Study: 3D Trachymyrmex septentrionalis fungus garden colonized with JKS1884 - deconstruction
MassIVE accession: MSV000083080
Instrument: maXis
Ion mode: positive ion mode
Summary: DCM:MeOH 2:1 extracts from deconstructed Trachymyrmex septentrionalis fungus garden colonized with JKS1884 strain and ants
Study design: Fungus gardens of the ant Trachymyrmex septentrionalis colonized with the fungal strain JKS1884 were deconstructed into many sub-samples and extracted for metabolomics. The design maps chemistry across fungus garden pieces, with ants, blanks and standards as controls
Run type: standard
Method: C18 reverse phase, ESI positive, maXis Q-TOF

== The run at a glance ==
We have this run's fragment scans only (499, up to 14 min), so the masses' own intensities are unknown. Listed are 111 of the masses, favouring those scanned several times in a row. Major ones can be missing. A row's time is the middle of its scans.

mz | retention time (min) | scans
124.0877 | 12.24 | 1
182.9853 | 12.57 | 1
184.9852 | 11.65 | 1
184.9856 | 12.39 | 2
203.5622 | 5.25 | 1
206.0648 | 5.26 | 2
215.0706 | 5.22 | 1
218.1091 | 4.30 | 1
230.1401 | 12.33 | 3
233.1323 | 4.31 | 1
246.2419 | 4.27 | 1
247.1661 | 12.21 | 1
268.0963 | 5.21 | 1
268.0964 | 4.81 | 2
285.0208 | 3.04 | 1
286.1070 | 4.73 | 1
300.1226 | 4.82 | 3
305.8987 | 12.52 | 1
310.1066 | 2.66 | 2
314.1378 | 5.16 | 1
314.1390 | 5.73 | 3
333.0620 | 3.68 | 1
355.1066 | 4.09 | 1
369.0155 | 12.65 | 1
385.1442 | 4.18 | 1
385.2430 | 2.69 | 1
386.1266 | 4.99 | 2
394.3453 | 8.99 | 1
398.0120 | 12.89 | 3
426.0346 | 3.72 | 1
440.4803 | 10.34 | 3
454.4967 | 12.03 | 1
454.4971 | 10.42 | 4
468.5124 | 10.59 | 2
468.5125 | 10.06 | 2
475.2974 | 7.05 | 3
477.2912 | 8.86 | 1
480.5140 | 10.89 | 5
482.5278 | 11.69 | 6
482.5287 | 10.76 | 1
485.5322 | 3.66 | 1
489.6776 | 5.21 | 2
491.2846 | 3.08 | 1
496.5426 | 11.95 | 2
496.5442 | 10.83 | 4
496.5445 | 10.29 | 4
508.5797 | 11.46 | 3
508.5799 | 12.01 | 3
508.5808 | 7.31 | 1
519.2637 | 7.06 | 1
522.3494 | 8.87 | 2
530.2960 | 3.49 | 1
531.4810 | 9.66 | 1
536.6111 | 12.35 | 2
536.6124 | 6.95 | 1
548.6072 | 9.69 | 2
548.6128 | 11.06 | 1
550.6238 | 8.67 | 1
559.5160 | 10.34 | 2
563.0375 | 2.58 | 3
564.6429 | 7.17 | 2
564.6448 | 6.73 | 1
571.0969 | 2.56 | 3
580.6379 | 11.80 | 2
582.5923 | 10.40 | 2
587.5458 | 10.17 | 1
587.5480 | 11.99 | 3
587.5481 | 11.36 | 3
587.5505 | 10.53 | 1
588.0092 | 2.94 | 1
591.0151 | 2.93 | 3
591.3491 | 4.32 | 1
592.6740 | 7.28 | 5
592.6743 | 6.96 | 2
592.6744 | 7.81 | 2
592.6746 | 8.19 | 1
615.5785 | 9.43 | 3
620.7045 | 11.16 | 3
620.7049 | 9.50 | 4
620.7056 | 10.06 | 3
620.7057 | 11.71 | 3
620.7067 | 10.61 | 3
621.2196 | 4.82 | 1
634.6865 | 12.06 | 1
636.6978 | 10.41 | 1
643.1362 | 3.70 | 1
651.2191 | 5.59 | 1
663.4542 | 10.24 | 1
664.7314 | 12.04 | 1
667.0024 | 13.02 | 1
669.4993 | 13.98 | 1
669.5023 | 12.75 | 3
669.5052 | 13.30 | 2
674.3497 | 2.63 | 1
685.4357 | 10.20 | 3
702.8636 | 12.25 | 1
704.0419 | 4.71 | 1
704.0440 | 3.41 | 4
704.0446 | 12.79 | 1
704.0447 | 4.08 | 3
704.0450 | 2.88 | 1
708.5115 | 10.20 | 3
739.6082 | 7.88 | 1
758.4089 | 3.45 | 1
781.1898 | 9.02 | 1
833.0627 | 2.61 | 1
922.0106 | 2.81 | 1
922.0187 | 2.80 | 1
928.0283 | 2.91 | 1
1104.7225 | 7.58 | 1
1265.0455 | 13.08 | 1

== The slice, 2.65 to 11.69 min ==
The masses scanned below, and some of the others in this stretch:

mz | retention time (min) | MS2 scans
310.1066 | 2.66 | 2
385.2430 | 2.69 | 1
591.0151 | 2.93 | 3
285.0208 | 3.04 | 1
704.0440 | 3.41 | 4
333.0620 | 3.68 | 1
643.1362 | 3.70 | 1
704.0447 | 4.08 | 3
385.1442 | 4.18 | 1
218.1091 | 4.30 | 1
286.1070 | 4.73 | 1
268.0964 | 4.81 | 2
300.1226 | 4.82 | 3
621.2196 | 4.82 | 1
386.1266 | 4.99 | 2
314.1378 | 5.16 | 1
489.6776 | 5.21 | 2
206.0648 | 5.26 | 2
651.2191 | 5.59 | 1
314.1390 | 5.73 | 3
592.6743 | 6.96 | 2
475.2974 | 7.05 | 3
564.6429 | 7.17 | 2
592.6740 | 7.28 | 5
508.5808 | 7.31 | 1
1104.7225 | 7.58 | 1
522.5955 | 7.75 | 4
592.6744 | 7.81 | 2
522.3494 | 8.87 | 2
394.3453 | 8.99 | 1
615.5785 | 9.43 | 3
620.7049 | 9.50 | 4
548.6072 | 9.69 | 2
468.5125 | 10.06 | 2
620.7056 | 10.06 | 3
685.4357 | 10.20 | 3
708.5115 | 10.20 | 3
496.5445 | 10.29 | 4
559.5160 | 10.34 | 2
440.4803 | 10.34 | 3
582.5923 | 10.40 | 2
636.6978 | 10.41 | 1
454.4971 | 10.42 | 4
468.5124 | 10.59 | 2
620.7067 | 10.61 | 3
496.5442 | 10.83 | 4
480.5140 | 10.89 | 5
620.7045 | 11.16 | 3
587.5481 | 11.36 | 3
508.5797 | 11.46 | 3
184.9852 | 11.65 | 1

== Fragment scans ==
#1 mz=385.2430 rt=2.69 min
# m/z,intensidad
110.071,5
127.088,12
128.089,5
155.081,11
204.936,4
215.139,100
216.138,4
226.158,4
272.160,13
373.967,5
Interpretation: Likely formula C18H32N4O5 ([M+H]+, ion C18H33N4O5+). Confidence 0.93. Likely class: Polypeptides. A better scan would help confirm this.
Chance of each structure for C18H32N4O5 [M+H]+: CC(C)CC(N)C(=O)NCC(=O)N1CCCC1C(=O)NC(C(=O)O)C(C)C (in silico): 0.09; CCC(C)C(N)C(=O)NCC(=O)N1CCCC1C(=O)NC(C(=O)O)C(C)C (in silico): 0.07; something else: 0.84
Assigned peaks: 110.071 C5H8N3+; 215.139 C10H19N2O3+; 226.158 C16H20N+; 272.160 C12H22N3O4+

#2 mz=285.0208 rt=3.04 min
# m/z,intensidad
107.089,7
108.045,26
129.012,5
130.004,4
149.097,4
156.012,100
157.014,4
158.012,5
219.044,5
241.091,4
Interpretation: Likely Sulfachloropyridazine, Nc1ccc(S(=O)(=O)Nc2ccc(Cl)nn2)cc1 (C10H9ClN4O2S, [M+H]+). Confidence 0.87. Likely class: Benzene and substituted derivatives.
Chance of each structure for C10H9ClN4O2S [M+H]+: Sulfachloropyridazine, Nc1ccc(S(=O)(=O)Nc2ccc(Cl)nn2)cc1: 0.87; Sulfaclozine, Nc1ccc(S(=O)(=O)Nc2cncc(Cl)n2)cc1: 0.04; something else: 0.09
Assigned peaks: 108.045 C6H6NO+; 129.012 C4H5N2OS+; 156.012 C6H6NO2S+ (piece *S(=O)(=O)c1ccc(N)cc1); 158.012 C5H5ClN3O+; 219.044 C10H8ClN4+ (H2O2S lost)

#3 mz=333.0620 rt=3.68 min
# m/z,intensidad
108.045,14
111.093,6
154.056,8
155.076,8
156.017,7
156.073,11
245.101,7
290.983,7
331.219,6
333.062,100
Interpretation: [M+Na]+ of C12H14N4O4S; best candidate, uncertain: Sulfadimethoxine, COc1cc(NS(=O)(=O)c2ccc(N)cc2)nc(OC)n1. This ion alone may not settle the call. Confidence 0.67.
Assigned peaks: 108.045 C6H6NO+; 154.056 C7H10N2S+•; 245.101 C10H14N4NaO2+ (C2O2S lost); 333.062 C12H14N4NaO4S+ precursor

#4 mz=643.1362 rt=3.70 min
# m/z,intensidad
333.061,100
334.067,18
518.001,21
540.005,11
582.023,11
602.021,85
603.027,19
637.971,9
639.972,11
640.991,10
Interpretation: Comes out with scan 3, and together they fit one molecule, C12H14N4O4S, as [M+Na]+ there and [2M+Na]+ here. So this ion is probably C24H28N8NaO8S2+.

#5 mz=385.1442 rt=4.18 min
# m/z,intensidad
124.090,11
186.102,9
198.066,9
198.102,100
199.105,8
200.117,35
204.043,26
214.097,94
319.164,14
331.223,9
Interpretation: Likely formula C18H20N6O2S ([M+H]+, ion C18H21N6O2S+).

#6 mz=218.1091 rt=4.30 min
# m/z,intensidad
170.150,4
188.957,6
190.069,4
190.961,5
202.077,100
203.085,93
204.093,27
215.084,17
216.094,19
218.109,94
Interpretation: Reads as metal adduct ion. Confidence 0.51.

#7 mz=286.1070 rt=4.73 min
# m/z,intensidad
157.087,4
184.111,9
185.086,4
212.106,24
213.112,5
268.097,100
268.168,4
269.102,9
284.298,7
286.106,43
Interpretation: Best ion formula, uncertain: C16H16NO4+. This ion alone may not settle the call. Confidence 0.85.
Assigned peaks: 268.097 C16H14NO3+ (H2O lost); 286.106 C16H16NO4+ precursor

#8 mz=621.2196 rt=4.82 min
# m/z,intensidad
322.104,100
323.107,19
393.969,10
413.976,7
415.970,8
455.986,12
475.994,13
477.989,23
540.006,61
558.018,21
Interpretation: Best ion formula, uncertain: C34H34N2NaO8+. A better scan would help confirm this. Some main peaks are unassigned, so the spectrum may be mixed.

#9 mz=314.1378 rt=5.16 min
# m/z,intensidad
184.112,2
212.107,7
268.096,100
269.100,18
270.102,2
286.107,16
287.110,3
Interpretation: Likely Coumarin 314, CCOC(=O)c1cc2cc3c4c(c2oc1=O)CCCN4CCC3 (C18H19NO4, [M+H]+). Confidence 0.89.
Chance of each structure for C18H19NO4 [M+H]+: Coumarin 314, CCOC(=O)c1cc2cc3c4c(c2oc1=O)CCCN4CCC3: 0.89; something else: 0.11
Assigned peaks: 212.107 C14H14NO+; 268.096 C16H14NO3+ (C2H6O lost); 286.107 C16H16NO4+ (C2H4 lost)

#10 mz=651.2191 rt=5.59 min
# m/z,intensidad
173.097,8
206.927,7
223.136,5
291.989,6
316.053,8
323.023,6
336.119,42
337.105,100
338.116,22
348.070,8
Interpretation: [2M+Na]+ of C18H18O5; best candidate, uncertain: Diethylene glycol dibenzoate, O=C(OCCOCCOC(=O)c1ccccc1)c1ccccc1. This ion alone may not settle the call. Confidence 0.64.
Assigned peaks: 337.105 C18H18NaO5+; 338.116 C20H18O5+•

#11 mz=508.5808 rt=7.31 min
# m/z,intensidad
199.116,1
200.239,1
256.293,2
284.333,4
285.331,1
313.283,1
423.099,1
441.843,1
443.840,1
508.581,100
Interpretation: Best ion formula, uncertain: C35H74N+. A better scan would help confirm this.

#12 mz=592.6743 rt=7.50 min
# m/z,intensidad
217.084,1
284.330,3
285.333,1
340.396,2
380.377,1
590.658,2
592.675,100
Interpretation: The ion is C41H86N+. A better scan would help confirm this.

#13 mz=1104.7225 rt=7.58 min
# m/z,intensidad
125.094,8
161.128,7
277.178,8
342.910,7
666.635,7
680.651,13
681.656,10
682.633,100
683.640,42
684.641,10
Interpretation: [M+H]+ of C54H106NO19P; a weak lead is MIPC-D (C24), CCCCCCCCCCCCCCCCCCCCCC(O)C(O)C(=O)NC(COP(=O)(O)OC1C(O)C(O)C(O)C(O)C1OC1OC(CO)C(O)C(O)C1O)C(O)C(O)CCCCCCCCCCCCCC or something close to it. Confidence 0.52.
Chance of each structure for C54H106NO19P [M+H]+: MIPC-D (C24), CCCCCCCCCCCCCCCCCCCCCC(O)C(O)C(=O)NC(COP(=O)(O)OC1C(O)C(O)C(O)C(O)C1OC1OC(CO)C(O)C(O)C1O)C(O)C(O)CCCCCCCCCCCCCC: 0.16; something else: 0.84
Assigned peaks: 682.633 C42H84NO5+

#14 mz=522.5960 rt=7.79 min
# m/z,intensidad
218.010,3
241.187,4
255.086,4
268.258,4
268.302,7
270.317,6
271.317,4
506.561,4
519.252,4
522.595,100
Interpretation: Best ion formula, uncertain: C36H76N+.

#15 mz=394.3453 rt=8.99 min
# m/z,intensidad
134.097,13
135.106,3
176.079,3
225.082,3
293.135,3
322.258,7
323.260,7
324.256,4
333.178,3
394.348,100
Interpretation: Likely DODPA, CC(C)(C)CC(C)(C)c1ccc(Nc2ccc(C(C)(C)CC(C)(C)C)cc2)cc1 (C28H43N, [M+H]+).

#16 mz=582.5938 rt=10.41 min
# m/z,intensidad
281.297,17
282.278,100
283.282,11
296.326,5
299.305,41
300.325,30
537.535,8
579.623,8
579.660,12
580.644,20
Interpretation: Best ion formula, uncertain: C36H76N3O2+. A better scan would help confirm this.

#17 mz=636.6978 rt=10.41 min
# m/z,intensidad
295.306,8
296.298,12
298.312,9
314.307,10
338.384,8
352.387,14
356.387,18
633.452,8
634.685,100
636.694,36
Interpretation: Best ion formula, uncertain: C43H90NO+. A better scan would help confirm this.

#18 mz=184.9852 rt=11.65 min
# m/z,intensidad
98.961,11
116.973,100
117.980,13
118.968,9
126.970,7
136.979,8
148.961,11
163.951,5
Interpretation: Reads as inorganic or metal-containing ion. Confidence 0.80.

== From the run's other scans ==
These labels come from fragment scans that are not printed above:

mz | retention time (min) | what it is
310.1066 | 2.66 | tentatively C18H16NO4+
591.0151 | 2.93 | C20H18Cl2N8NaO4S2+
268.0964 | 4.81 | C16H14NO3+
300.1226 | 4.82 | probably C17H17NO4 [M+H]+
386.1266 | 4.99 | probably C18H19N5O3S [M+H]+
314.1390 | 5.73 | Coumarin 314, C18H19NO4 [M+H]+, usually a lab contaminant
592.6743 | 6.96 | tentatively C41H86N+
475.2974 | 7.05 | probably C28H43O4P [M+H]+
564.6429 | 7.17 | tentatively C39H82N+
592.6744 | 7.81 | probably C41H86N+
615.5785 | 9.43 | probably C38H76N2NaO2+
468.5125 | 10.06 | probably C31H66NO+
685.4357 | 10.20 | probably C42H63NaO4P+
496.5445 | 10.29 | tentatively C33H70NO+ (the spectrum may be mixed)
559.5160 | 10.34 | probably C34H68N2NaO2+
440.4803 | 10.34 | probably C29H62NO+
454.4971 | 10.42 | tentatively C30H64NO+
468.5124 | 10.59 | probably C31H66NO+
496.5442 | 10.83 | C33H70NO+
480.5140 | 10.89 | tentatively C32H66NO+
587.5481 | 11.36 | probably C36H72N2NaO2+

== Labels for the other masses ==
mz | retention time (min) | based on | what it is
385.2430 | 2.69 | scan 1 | probably C18H32N4O5 [M+H]+
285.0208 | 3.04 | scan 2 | likely Sulfachloropyridazine, C10H9ClN4O2S [M+H]+, often an added standard
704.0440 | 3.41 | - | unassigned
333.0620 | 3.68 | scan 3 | tentatively Sulfadimethoxine, C12H14N4O4S [M+Na]+, often an added standard
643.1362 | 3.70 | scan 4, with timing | probably [2M+Na]+ of the molecule that gives 333.0620 (tentatively Sulfadimethoxine), often an added standard
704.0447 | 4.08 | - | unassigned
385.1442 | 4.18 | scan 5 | probably C18H20N6O2S [M+H]+
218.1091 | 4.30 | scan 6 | probably a metal adduct ion
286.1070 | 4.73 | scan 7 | tentatively C16H16NO4+
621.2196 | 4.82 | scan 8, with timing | probably [2M+Na]+ of the molecule that gives 300.1226 (C17H17NO4)
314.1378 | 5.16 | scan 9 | likely Coumarin 314, C18H19NO4 [M+H]+, usually a lab contaminant
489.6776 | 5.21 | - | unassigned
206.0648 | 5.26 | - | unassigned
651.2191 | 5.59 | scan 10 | tentatively Diethylene glycol dibenzoate, C18H18O5 [2M+Na]+, usually a lab contaminant
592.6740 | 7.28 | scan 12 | probably C41H86N+
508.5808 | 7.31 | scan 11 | tentatively C35H74N+
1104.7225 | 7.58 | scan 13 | tentatively MIPC-D (C24) or an isomer, C54H106NO19P [M+H]+
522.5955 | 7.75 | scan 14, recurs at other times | tentatively C36H76N+ (perhaps background, or a peak's tail)
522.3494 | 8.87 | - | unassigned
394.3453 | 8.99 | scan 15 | likely DODPA, C28H43N [M+H]+, usually a lab contaminant
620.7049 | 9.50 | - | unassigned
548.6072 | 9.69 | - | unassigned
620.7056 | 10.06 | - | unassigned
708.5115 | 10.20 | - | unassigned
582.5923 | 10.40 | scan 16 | tentatively C36H76N3O2+
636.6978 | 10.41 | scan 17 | tentatively C43H90NO+
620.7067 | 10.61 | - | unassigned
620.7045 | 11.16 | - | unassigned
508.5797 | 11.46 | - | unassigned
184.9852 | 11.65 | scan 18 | probably an inorganic or metal-containing ion

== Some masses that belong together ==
- At 3.68 min, 2 masses probably come from one molecule, tentatively Sulfadimethoxine (C12H14N4O4S), often an added standard: 333.0620 [M+Na]+ and 643.1362 [2M+Na]+.
- At 4.82 min, 2 masses probably come from one molecule, C17H17NO4: 300.1226 [M+H]+ and 621.2196 [2M+Na]+.